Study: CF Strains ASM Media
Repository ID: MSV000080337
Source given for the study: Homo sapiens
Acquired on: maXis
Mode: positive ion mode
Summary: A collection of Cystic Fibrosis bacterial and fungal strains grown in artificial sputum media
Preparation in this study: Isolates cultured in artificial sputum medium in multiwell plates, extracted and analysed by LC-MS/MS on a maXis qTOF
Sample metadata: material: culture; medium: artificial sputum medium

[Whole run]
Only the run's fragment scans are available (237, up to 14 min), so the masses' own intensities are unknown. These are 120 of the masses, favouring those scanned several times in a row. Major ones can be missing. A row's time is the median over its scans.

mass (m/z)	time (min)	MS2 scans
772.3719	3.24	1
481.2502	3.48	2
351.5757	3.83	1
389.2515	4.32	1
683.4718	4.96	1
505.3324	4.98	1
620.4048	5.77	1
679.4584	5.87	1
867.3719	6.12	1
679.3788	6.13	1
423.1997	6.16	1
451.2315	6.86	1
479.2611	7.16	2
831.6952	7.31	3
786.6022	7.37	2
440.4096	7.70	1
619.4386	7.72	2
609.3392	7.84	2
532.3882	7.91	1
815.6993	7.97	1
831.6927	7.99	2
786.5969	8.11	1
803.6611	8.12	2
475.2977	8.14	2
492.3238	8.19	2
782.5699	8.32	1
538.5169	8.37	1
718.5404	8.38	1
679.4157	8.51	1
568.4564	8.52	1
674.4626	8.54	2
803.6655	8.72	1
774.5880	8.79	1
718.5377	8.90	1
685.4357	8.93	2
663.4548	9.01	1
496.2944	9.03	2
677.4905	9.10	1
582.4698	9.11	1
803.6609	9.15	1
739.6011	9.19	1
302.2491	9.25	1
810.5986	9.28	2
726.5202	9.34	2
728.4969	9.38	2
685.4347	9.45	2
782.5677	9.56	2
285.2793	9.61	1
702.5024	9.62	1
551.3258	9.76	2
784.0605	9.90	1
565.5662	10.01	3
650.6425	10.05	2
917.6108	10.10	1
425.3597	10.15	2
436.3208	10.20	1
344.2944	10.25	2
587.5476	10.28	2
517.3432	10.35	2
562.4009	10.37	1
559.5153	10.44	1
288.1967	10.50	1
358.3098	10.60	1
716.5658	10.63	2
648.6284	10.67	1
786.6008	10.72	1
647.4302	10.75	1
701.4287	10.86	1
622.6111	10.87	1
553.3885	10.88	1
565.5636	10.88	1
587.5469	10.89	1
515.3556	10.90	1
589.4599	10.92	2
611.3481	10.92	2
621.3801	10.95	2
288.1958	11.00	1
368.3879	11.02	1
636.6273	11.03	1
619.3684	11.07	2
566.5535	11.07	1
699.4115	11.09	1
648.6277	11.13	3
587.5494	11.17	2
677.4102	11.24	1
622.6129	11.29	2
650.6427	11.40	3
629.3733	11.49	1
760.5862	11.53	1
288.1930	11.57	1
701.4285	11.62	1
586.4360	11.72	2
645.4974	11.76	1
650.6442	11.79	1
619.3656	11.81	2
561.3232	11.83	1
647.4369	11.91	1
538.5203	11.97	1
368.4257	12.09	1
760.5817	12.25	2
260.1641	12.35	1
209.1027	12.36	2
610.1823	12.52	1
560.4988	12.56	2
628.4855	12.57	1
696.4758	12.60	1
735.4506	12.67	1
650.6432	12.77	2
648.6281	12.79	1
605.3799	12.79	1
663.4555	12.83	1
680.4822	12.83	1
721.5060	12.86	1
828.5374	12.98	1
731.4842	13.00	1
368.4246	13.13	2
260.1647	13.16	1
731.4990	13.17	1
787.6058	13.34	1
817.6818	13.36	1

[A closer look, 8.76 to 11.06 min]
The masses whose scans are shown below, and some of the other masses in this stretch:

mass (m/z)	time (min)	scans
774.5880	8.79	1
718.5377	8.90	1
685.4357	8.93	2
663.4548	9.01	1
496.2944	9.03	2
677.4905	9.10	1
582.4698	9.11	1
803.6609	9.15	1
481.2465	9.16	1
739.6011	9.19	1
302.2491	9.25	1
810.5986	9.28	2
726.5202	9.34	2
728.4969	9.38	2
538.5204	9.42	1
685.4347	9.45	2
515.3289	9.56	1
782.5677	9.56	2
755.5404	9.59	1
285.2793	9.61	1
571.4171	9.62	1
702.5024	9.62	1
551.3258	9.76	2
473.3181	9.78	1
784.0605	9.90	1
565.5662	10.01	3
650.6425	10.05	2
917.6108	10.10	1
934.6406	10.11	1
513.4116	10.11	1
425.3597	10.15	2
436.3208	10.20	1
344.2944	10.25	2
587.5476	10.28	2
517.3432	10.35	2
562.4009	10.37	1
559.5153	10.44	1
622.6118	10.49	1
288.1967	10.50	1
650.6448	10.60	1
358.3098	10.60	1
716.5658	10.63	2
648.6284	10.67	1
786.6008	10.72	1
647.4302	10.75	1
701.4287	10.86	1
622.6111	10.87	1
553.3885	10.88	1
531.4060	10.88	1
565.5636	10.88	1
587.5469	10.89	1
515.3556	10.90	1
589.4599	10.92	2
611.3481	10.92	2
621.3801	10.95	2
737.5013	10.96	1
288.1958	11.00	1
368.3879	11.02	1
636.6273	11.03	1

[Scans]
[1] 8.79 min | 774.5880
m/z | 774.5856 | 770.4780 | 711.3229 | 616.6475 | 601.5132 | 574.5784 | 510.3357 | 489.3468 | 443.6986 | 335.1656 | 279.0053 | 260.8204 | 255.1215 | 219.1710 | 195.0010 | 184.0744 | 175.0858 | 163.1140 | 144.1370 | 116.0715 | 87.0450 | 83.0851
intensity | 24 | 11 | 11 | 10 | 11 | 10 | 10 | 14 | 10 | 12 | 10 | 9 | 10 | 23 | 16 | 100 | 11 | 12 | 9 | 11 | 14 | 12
Small ions: 116.0715 C5H10NO2+, 87.0450 C4H7O2+, 83.0851 C6H11+. No formula scored well. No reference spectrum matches.

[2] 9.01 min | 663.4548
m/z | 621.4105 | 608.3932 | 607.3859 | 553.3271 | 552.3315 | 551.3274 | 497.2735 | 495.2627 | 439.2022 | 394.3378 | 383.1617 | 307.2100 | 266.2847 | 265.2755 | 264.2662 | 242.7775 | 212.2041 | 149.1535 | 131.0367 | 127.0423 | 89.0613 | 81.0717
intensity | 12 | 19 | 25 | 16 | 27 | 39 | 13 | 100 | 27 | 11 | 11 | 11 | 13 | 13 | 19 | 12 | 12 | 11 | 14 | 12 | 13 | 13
Neutral losses: C3H6 to 621.4105. Likely formula C42H63O4P ([M+H]+, ion C42H64O4P+).

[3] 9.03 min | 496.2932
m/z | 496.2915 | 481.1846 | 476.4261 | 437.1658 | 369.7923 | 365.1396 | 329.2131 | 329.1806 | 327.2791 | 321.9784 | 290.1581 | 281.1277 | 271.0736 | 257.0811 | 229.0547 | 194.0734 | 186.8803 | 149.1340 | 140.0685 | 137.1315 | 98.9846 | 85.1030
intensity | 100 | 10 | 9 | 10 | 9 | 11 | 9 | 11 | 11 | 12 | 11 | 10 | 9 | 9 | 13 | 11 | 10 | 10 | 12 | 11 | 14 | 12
Ion formula probably C28H44NNaO3P+. This ion alone may not settle the call.

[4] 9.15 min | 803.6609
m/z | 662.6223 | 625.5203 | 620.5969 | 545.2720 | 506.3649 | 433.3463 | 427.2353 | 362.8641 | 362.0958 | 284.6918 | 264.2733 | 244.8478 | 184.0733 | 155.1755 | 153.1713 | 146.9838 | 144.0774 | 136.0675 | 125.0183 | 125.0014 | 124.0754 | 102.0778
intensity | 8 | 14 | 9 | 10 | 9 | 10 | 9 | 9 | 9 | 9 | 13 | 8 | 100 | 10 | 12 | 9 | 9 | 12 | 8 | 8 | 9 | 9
Ion formula probably C45H92N2O7P+.

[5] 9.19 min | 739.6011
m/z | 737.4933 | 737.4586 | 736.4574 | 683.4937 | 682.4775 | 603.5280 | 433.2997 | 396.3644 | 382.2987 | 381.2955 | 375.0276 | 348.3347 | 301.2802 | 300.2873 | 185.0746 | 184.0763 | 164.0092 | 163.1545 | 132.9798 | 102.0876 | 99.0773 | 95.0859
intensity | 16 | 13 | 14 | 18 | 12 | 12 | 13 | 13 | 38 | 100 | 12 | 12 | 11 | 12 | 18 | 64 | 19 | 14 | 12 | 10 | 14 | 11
Small ions: 163.1545 C6H19N4O+, 95.0859 C7H11+. No formula scored well. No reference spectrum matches.

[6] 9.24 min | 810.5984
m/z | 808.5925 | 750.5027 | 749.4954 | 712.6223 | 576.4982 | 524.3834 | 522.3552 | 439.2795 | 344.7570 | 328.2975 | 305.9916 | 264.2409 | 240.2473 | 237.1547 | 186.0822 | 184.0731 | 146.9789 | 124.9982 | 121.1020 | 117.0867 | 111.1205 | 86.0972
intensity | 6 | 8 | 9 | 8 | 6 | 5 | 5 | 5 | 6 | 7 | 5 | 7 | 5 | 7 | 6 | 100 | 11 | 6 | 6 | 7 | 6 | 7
Likely formula C46H84NO8P ([M+H]+, ion C46H85NO8P+). Likely class: Glycerophospholipids.

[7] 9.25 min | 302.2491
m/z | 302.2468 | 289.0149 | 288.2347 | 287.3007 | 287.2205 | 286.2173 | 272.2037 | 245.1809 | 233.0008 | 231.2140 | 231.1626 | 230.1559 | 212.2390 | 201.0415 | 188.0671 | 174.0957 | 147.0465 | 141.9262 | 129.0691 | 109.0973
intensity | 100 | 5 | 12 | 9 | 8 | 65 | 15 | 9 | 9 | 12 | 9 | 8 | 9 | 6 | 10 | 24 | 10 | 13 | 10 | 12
Ion formula probably C20H32NO+. A better scan would help confirm this.

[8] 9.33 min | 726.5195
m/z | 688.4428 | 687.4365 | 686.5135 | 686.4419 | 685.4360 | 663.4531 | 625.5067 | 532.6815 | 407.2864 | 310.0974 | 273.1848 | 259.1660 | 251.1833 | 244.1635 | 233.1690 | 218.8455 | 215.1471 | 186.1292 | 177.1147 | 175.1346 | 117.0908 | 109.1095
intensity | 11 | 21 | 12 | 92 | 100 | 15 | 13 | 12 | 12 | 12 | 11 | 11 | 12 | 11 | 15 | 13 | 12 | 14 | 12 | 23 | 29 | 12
Ion formula probably C39H78KNO6P+. This ion alone may not settle the call. Some main peaks are unassigned, so the spectrum may be mixed.

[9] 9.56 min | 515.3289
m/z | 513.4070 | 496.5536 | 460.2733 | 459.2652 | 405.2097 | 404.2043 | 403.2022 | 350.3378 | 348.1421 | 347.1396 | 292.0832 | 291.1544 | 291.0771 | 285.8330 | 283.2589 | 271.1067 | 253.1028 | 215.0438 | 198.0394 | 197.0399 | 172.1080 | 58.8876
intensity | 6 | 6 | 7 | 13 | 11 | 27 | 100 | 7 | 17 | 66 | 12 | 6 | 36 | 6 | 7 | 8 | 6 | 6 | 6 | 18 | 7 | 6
Neutral losses: C4H8 to 459.2652. Likely formula C31H47O4P ([M+H]+, ion C31H48O4P+).
Ranked candidates for C31H47O4P [M+H]+: CC(=O)CP(=O)(Oc1ccc(C(C)(C)C)cc1C(C)(C)C)Oc1ccc(C(C)(C)C)cc1C(C)(C)C (in silico) 0.06; CC(C)(C)c1cc2c(c(C(C)(C)C)c1)OP(=O)(O)Oc1c(cc(C(C)(C)C)cc1C(C)(C)C)CCC2 0.06; something else 0.88

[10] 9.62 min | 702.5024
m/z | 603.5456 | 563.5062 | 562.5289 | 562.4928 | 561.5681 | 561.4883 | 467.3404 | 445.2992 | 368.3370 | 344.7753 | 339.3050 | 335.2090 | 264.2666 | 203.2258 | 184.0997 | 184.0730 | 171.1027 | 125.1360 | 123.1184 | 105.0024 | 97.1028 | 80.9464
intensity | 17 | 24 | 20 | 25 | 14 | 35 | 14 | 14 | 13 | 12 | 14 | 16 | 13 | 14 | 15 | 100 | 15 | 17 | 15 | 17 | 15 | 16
Ion formula probably C38H73NO8P+. A better scan would help confirm this.

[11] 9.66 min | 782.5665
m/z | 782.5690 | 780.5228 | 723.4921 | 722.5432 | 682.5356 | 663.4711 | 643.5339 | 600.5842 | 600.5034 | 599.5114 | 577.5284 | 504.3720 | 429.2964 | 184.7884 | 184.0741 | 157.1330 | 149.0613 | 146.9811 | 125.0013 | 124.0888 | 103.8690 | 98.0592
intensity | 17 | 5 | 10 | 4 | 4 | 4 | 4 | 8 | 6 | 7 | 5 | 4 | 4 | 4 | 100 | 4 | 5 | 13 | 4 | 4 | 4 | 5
Ion formula probably C42H82NNaO8P+. Likely class: Glycerophospholipids.

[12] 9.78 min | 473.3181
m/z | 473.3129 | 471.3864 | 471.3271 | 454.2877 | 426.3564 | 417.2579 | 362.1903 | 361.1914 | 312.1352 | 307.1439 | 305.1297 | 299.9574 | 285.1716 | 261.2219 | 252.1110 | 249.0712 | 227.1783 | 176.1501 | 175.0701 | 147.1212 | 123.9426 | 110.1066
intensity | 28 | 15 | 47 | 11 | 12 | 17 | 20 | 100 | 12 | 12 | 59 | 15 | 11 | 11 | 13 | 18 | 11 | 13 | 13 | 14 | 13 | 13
Neutral losses: C4H8 to 417.2579. Composition C29H46O3P+; not identified further. A better scan would help confirm this.

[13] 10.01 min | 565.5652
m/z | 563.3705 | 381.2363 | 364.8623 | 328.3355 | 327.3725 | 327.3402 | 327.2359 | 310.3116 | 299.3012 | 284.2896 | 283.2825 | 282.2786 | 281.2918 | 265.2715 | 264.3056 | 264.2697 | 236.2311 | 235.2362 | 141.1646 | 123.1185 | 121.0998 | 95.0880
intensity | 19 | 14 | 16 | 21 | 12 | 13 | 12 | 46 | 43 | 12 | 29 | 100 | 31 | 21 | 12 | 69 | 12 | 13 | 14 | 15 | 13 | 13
Ion formula probably C36H73N2O2+. A better scan would help confirm this. Some main peaks are unassigned, so the spectrum may be mixed.

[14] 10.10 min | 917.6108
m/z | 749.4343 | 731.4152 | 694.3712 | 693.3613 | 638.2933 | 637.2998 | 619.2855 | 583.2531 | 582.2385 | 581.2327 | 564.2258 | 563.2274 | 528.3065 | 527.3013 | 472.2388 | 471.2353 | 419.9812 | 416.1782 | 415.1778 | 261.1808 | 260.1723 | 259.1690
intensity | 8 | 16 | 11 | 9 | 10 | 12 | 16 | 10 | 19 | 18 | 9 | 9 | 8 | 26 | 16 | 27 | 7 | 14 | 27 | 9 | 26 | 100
Tentatively CC(C)(C)c1cc(CCC(=O)OCC(CO)(COC(=O)CCc2cc(C(C)(C)C)c(O)c(C(C)(C)C)c2)COC(=O)CCc2cc(C(C)(C)C)c(O)c(C(C)(C)C)c2)cc(C(C)(C)C)c1O (C56H84O10, [M+H]+).
Ranked candidates for C56H84O10 [M+H]+: CC(C)(C)c1cc(CCC(=O)OCC(CO)(COC(=O)CCc2cc(C(C)(C)C)c(O)c(C(C)(C)C)c2)COC(=O)CCc2cc(C(C)(C)C)c(O)c(C(C)(C)C)c2)cc(C(C)(C)C)c1O 0.69; something else 0.31

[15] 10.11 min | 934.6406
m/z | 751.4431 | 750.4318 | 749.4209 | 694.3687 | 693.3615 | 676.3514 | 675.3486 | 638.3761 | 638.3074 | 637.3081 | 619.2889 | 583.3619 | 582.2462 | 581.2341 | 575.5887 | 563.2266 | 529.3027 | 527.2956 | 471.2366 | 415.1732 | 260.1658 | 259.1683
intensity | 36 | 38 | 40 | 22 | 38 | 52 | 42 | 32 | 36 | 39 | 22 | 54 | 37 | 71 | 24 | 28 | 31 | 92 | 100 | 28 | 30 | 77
Comes out with scan 14, and together they fit one molecule, C56H84O10, as [M+H]+ there and [M+NH4]+ here. The ion is then C56H88NO10+.

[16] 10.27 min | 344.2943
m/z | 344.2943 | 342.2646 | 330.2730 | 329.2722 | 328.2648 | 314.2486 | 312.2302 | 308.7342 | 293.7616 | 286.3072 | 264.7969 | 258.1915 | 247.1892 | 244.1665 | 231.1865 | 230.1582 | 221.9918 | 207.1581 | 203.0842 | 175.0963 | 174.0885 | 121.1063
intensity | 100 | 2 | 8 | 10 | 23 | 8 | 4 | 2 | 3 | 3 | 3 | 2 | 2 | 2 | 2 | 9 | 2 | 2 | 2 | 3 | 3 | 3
Ion formula probably C23H38NO+.

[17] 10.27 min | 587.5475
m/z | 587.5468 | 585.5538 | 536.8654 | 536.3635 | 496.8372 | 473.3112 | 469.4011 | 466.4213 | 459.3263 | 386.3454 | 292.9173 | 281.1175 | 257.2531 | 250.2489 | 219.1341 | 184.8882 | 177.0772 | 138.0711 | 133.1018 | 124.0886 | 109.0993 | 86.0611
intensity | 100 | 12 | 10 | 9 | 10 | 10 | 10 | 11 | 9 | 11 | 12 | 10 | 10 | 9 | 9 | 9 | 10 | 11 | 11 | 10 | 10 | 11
Composition C36H72N2NaO2+; not identified further. This ion alone may not settle the call.

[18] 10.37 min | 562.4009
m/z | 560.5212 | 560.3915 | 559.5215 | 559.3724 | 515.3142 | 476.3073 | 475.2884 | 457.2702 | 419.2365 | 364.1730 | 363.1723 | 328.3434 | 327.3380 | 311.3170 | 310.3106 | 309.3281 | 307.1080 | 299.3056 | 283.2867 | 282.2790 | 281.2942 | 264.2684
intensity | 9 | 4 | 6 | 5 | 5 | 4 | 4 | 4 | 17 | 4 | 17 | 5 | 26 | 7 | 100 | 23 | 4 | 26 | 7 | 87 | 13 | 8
Ion formula probably C33H57NO4P+.
Ranked candidates for C33H53O4P [M+NH4]+: bis(2,4-ditert-butylphenyl) pentyl phosphate, CCCCCOP(=O)(Oc1ccc(C(C)(C)C)cc1C(C)(C)C)Oc1ccc(C(C)(C)C)cc1C(C)(C)C 0.12; something else 0.88

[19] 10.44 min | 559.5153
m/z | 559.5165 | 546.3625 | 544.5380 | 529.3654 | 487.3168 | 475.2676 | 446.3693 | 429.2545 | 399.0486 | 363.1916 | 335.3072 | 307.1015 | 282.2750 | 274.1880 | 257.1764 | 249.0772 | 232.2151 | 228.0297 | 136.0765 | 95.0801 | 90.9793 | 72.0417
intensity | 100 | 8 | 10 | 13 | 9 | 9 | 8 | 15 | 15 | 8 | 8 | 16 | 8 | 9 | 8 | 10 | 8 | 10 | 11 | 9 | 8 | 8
Ion formula probably C34H68N2NaO2+. This ion alone may not settle the call.

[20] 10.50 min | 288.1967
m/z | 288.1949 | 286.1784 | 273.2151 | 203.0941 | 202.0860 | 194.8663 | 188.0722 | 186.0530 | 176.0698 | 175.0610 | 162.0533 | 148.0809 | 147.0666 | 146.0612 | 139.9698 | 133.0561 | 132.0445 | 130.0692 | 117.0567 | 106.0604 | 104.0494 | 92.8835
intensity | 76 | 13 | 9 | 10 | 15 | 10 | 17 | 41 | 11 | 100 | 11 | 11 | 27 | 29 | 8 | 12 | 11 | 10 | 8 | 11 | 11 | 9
Composition C18H26NO2+; not identified further.

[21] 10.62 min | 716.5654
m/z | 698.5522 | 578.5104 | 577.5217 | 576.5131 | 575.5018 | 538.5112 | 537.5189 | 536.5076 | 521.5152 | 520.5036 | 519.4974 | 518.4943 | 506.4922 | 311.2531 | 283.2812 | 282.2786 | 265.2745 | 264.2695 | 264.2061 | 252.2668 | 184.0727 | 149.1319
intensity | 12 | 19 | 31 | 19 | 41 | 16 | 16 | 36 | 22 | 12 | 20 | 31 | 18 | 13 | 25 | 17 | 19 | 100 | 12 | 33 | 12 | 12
Neutral losses: H2O to 698.5522. Likely formula C40H77NO9 ([M+H]+, ion C40H78NO9+).

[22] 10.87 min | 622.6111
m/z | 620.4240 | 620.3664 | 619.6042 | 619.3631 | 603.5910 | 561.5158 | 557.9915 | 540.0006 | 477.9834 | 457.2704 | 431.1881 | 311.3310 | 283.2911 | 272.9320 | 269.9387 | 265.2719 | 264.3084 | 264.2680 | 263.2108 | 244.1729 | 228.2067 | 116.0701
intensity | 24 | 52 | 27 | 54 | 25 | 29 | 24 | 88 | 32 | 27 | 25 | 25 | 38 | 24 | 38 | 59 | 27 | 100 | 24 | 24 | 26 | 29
A weak lead: Cer 40:1;O2, C40H79NO3, [M+H]+.

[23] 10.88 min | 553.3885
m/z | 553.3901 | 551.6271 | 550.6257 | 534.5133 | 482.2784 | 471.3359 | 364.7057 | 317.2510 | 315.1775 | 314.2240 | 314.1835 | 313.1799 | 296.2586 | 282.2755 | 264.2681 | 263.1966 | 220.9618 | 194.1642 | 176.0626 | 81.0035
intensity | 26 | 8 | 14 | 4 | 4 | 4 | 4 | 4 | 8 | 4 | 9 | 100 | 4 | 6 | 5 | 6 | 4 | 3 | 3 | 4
Ion formula probably C30H58NaO5S+.
Ranked candidates for C30H58O5S [M+Na]+: Didodecyl 3,3'-sulphinylbispropionate, CCCCCCCCCCCCOC(=O)CC[S+]([O-])CCC(=O)OCCCCCCCCCCCC 0.48; something else 0.52

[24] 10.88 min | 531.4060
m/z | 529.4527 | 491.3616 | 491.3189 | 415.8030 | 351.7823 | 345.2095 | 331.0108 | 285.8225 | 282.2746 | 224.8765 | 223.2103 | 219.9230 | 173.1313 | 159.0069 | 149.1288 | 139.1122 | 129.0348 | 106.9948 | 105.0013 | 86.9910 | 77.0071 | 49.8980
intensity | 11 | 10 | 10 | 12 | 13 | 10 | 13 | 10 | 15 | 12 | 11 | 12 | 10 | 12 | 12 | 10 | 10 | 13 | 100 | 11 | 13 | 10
Ion formula probably C30H59O5S+.

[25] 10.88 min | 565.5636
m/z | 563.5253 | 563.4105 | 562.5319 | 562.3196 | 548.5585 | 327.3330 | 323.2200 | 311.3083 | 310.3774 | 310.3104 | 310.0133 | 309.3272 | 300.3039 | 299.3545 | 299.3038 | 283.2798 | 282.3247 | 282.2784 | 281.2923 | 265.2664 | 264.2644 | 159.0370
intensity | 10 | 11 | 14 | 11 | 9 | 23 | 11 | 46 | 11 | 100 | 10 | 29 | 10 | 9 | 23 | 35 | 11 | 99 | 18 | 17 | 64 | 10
[M+H]+ of C36H72N2O2; a weak lead is N-[2-(hexadecanoylamino)ethyl]octadecanamide, CCCCCCCCCCCCCCCCCC(=O)NCCNC(=O)CCCCCCCCCCCCCCC or something close to it.

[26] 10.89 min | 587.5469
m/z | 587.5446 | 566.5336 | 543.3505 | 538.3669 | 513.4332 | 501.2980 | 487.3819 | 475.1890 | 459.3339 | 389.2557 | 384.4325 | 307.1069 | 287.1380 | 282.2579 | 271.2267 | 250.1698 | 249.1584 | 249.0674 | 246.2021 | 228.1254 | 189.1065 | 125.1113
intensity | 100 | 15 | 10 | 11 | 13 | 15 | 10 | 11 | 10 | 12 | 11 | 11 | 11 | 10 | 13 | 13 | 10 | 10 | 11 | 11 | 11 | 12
Appears at about the same time as scan 25, and together they fit one molecule, C36H72N2O2, as [M+H]+ there and [M+Na]+ here. The ion is then C36H72N2NaO2+.

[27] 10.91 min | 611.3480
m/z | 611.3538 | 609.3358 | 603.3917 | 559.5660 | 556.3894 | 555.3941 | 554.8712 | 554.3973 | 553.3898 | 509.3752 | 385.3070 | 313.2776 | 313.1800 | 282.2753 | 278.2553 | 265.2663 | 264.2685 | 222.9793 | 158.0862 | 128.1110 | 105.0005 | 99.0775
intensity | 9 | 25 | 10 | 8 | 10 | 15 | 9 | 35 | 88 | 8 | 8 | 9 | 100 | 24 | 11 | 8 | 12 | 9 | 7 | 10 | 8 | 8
No formula scored well. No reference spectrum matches.

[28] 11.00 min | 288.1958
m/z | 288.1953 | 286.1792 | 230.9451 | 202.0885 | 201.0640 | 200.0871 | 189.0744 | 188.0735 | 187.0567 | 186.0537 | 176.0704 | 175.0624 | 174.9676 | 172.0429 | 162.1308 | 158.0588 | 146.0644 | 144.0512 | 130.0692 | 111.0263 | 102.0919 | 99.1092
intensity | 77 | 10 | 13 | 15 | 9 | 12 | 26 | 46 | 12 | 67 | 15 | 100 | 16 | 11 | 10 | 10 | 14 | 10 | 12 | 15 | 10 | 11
Composition C18H26NO2+; not identified further. Some main peaks are unassigned, so the spectrum may be mixed.

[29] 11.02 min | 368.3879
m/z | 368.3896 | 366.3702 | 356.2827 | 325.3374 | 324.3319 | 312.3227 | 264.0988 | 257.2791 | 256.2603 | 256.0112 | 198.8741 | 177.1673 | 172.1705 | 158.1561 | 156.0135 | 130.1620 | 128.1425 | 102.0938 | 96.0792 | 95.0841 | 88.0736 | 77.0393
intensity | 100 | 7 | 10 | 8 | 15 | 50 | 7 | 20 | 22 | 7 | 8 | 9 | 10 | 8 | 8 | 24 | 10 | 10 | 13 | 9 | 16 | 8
Ion formula probably C24H50NO+. A better scan would help confirm this. Some main peaks are unassigned, so the spectrum may be mixed.

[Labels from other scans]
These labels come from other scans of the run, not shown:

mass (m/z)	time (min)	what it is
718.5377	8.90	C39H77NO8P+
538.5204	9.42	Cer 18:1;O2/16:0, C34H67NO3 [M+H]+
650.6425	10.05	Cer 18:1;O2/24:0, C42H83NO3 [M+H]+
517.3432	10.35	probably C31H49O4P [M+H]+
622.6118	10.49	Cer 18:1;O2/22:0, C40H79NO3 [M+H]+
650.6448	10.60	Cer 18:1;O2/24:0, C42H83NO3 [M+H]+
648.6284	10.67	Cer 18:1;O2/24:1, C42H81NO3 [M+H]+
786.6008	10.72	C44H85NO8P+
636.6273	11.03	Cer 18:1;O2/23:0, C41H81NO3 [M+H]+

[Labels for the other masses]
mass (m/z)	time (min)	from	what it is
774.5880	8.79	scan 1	not assigned
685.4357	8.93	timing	probably [M+Na]+ of the molecule that gives 663.4548 (C42H63O4P)
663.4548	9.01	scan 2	probably C42H63O4P [M+H]+
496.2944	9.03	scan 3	tentatively C28H44NNaO3P+
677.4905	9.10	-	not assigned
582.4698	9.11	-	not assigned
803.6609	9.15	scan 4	tentatively C45H92N2O7P+
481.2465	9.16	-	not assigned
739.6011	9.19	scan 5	not assigned
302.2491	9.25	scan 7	tentatively C20H32NO+
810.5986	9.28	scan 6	probably C46H84NO8P [M+H]+
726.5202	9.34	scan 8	tentatively C39H78KNO6P+ (the spectrum may be mixed)
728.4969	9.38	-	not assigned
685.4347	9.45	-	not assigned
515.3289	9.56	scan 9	probably C31H47O4P [M+H]+
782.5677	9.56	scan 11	tentatively C42H82NNaO8P+
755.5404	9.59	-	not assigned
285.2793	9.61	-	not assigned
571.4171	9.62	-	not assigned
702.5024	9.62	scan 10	tentatively C38H73NO8P+
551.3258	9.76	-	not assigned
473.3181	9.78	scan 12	probably C29H46O3P+
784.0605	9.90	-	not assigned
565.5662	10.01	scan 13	tentatively C36H73N2O2+ (the spectrum may be mixed)
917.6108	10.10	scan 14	tentatively CC(C)(C)c1cc(CCC(=O)OCC(CO)(COC(=O)CCc2cc(C(C)(C)C)c(O)c(C(C)(C)C)c2)COC(=O)CCc2cc(C(C)(C)C)c(O)c(C(C)(C)C)c2)cc(C(C)(C)C)c1O, C56H84O10 [M+H]+, usually a lab contaminant
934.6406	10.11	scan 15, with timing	probably [M+NH4]+ of the molecule that gives 917.6108 (C56H84O10), usually a lab contaminant
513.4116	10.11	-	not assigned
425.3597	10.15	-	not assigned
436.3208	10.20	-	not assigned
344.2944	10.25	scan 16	tentatively C23H38NO+
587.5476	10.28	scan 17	probably C36H72N2NaO2+
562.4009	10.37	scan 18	tentatively C33H57NO4P+
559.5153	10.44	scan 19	tentatively C34H68N2NaO2+
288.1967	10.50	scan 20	probably C18H26NO2+
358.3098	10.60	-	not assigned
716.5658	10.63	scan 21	probably C40H77NO9 [M+H]+
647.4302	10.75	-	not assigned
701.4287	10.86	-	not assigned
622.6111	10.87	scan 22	tentatively Cer 40:1;O2, C40H79NO3 [M+H]+
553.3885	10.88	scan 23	tentatively C30H58NaO5S+
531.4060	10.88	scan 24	tentatively C30H59O5S+
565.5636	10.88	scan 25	tentatively N-[2-(hexadecanoylamino)ethyl]octadecanamide or an isomer, C36H72N2O2 [M+H]+, usually a lab contaminant
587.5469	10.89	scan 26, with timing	probably [M+Na]+ of the molecule that gives 565.5636 (tentatively N-[2-(hexadecanoylamino)ethyl]octadecanamide or an isomer), usually a lab contaminant
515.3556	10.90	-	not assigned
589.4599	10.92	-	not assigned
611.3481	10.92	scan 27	not assigned
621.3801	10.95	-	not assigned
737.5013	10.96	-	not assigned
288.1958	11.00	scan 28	probably C18H26NO2+ (the spectrum may be mixed)
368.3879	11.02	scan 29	tentatively C24H50NO+ (the spectrum may be mixed)

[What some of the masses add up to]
- At 9.01 min, 2 masses probably come from one molecule, C42H63O4P: 663.4548 [M+H]+ and 685.4357 [M+Na]+.
- At 10.10 min, 2 masses probably come from one molecule, tentatively CC(C)(C)c1cc(CCC(=O)OCC(CO)(COC(=O)CCc2cc(C(C)(C)C)c(O)c(C(C)(C)C)c2)COC(=O)CCc2cc(C(C)(C)C)c(O)c(C(C)(C)C)c2)cc(C(C)(C)C)c1O (C56H84O10), usually a lab contaminant: 917.6108 [M+H]+ and 934.6406 [M+NH4]+.
- At 10.88 min, 2 masses probably come from one molecule, tentatively N-[2-(hexadecanoylamino)ethyl]octadecanamide or an isomer (C36H72N2O2), usually a lab contaminant: 565.5636 [M+H]+ and 587.5469 [M+Na]+.